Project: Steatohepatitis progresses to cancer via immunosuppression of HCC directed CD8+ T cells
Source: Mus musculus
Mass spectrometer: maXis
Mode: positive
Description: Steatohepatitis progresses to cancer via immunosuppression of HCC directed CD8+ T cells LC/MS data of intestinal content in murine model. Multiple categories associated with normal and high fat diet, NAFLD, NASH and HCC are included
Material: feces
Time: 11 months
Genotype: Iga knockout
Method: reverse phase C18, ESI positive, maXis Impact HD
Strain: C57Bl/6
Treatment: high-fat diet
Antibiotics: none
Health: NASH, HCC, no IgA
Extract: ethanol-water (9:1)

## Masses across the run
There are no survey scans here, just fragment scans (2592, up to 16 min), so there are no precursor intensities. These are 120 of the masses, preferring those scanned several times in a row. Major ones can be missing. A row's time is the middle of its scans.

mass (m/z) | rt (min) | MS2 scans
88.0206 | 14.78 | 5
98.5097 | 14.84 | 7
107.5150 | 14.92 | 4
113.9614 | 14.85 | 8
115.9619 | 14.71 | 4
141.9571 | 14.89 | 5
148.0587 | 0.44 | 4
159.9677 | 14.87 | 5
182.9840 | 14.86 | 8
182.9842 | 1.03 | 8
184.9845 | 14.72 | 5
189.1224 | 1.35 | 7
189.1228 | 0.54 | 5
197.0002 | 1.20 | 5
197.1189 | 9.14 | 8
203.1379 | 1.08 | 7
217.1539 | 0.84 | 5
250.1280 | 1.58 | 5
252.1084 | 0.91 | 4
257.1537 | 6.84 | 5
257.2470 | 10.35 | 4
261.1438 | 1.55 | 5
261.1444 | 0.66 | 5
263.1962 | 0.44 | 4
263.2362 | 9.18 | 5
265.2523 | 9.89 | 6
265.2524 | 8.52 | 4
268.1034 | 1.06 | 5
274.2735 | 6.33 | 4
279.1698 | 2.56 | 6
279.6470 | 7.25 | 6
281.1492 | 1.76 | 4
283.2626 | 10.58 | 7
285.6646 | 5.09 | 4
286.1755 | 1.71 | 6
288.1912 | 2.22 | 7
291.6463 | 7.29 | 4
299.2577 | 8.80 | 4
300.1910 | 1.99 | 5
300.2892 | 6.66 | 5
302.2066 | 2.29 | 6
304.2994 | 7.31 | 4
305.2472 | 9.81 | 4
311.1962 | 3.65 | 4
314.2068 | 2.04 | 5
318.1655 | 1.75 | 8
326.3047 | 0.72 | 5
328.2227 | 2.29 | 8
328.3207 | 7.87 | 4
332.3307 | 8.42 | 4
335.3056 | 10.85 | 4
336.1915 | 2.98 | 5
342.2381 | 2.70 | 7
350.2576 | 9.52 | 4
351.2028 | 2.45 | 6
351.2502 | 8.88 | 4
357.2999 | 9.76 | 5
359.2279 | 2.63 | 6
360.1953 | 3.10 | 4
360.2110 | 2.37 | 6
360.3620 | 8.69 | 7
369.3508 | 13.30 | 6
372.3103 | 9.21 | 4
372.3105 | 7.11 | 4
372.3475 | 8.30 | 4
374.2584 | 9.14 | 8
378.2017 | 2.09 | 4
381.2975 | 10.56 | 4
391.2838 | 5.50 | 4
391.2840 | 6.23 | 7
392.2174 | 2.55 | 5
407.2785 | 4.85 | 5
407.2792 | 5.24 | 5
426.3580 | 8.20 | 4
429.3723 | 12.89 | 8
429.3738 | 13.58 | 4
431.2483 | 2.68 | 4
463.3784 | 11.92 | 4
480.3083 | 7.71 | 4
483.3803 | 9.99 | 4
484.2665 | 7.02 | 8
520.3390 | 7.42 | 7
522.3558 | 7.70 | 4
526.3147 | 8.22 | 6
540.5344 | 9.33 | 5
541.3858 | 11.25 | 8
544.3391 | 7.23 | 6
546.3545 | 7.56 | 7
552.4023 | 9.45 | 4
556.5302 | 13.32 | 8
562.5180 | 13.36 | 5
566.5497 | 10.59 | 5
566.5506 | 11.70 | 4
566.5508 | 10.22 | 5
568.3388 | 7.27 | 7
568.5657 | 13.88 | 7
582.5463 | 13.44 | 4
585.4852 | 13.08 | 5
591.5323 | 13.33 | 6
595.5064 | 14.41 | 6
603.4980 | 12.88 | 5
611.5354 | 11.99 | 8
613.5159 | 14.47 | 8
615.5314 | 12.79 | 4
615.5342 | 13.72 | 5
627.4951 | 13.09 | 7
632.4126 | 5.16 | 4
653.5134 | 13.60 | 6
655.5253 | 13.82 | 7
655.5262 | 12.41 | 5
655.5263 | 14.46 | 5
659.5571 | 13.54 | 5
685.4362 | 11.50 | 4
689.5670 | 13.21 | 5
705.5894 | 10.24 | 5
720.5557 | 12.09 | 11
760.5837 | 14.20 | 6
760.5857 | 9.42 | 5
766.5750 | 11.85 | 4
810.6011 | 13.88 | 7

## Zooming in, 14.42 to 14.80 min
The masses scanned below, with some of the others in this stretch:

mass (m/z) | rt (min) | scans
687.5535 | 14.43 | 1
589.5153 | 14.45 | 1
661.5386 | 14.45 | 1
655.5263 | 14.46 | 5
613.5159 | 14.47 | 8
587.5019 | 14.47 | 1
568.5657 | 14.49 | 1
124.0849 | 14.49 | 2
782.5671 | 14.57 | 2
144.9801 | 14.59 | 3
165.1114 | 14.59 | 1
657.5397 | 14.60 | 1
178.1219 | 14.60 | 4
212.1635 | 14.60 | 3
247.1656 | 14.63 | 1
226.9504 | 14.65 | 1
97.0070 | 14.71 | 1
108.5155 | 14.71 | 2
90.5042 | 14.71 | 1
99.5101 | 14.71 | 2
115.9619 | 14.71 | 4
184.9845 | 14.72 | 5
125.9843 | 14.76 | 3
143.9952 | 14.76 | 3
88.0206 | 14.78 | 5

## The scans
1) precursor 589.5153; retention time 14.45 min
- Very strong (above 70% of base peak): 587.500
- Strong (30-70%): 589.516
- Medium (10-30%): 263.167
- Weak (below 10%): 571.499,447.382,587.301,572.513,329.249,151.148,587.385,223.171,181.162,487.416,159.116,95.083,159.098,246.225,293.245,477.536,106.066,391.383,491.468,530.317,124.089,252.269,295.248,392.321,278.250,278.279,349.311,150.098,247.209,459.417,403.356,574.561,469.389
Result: Ion formula probably C38H69O4+. A better scan would help confirm this.

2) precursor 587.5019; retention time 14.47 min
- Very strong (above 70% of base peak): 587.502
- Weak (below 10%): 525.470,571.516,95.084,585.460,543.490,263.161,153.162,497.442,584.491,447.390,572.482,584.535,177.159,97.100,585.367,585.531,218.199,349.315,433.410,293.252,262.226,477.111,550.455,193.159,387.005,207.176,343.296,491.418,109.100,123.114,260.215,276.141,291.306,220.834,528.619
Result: Ion formula probably C38H67O4+. A better scan would help confirm this.

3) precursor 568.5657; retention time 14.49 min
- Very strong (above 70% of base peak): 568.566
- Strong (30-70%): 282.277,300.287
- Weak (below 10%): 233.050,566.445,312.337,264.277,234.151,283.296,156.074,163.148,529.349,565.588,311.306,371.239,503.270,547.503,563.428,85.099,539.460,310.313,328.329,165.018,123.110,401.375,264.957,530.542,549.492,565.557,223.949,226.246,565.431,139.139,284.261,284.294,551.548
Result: Ion formula C36H74NO3+; adduct and structure open.

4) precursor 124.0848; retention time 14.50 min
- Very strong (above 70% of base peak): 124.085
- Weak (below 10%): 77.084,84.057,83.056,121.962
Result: Ion formula probably C4H11N3Na+. A better scan would help confirm this.

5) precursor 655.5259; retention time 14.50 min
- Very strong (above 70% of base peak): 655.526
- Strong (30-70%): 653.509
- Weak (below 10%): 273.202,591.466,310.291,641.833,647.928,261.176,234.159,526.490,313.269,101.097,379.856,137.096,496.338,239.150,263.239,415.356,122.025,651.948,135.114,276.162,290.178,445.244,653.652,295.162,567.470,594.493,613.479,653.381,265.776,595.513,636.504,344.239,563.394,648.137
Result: Ion formula probably C40H72NaO5+. A better scan would help confirm this.

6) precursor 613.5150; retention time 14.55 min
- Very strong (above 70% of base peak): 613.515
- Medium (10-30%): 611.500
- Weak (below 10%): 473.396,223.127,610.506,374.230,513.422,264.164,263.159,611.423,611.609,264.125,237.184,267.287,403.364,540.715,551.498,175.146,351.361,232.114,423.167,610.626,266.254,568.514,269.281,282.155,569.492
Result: Ion formula probably C38H70NaO4+. A better scan would help confirm this.

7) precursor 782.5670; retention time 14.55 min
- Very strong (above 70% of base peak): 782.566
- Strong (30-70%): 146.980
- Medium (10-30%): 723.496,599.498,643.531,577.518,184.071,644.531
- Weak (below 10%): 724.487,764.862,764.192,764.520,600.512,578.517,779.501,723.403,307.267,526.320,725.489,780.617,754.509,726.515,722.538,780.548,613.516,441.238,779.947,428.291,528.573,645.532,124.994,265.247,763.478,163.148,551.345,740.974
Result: Ion formula probably C42H82NNaO8P+.

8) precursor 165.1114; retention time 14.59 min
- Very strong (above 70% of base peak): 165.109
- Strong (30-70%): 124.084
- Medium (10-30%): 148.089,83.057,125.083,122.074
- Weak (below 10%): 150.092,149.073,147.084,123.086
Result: Ion formula probably C6H14N4Na+. A better scan would help confirm this.

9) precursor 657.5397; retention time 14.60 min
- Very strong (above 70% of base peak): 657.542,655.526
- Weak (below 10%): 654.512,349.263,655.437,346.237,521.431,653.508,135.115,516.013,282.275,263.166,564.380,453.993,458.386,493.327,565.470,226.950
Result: Ion formula probably C40H74NaO5+. A better scan would help confirm this.

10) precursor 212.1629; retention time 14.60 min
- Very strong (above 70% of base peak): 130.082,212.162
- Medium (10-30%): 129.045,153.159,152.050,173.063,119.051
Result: Ion formula C12H22NO2+; adduct and structure open. A better scan would help confirm this. Some main peaks are unassigned, so the spectrum may be mixed.

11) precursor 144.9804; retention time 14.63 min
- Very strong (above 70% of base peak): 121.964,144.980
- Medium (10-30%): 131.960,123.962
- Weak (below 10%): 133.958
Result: Reads as inorganic or metal-containing ion. Estimated probability 0.80.

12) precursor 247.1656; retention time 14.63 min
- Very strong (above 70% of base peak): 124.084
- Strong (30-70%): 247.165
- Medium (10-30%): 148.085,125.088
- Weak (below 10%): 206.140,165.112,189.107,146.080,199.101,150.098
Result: Ion formula C12H19N6+; adduct and structure open. A better scan would help confirm this. Some main peaks are unassigned, so the spectrum may be mixed.

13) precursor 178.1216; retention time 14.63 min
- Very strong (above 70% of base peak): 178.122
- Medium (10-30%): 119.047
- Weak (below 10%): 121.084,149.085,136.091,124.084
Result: Ion formula C11H16NO+; adduct and structure open. A better scan would help confirm this.

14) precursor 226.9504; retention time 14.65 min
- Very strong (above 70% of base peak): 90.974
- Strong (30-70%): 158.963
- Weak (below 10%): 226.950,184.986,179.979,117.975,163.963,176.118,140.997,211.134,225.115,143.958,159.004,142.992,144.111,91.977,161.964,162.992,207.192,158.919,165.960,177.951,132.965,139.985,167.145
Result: Reads as salt cluster ion. Estimated probability 0.80.

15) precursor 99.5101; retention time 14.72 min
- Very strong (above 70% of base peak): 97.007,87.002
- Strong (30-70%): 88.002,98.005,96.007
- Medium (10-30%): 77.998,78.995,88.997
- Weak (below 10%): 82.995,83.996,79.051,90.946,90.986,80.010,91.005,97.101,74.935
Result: Not annotated.

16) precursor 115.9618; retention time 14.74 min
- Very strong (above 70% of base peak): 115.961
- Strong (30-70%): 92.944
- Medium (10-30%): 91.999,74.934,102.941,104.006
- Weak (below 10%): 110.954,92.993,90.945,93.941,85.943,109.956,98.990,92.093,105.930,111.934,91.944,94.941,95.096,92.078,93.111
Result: Reads as inorganic or metal-containing ion. A better scan would help confirm this. Estimated probability 0.77.

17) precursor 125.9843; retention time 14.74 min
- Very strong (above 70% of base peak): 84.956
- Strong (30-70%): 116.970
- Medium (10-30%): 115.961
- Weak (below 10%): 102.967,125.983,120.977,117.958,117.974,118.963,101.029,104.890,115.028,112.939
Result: Reads as inorganic or metal-containing ion. Estimated probability 0.80.

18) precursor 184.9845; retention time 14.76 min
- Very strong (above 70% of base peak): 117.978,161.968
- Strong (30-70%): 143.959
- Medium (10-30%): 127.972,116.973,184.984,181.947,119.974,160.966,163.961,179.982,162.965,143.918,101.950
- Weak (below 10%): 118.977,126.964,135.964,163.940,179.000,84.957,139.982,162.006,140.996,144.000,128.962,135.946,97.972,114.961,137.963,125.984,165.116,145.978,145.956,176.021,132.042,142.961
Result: Reads as inorganic or metal-containing ion. Estimated probability 0.80.

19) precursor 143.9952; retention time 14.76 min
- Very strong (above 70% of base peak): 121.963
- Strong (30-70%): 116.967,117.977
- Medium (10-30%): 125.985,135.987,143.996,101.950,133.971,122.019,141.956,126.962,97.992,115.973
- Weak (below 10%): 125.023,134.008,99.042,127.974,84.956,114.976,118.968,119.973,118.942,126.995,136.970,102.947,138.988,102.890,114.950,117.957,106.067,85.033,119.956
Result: Reads as inorganic or metal-containing ion. Estimated probability 0.65.

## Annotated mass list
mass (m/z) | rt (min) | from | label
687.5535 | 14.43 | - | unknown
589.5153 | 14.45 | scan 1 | tentatively C38H69O4+
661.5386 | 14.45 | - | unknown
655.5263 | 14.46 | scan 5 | tentatively C40H72NaO5+
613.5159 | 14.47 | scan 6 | tentatively C38H70NaO4+
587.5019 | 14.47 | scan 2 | tentatively C38H67O4+
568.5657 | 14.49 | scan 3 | probably C36H74NO3+
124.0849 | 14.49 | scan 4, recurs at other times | tentatively C4H11N3Na+ (perhaps background, or a peak's tail)
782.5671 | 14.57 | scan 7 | tentatively C42H82NNaO8P+
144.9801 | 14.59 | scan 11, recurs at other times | probably an inorganic or metal-containing ion (perhaps background, or a peak's tail)
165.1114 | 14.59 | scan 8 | tentatively C6H14N4Na+
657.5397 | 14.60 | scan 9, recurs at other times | tentatively C40H74NaO5+ (perhaps background, or a peak's tail)
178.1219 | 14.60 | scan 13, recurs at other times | probably C11H16NO+ (perhaps background, or a peak's tail)
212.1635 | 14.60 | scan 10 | probably C12H22NO2+ (the spectrum may be mixed)
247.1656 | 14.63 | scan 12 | probably C12H19N6+ (the spectrum may be mixed)
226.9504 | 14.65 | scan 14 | probably a salt cluster ion
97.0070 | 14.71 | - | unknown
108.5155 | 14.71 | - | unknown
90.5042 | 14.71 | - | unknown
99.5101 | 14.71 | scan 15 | unknown
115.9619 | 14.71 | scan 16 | probably an inorganic or metal-containing ion
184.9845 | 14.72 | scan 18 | probably an inorganic or metal-containing ion
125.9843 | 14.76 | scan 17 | probably an inorganic or metal-containing ion
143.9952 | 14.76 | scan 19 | probably an inorganic or metal-containing ion
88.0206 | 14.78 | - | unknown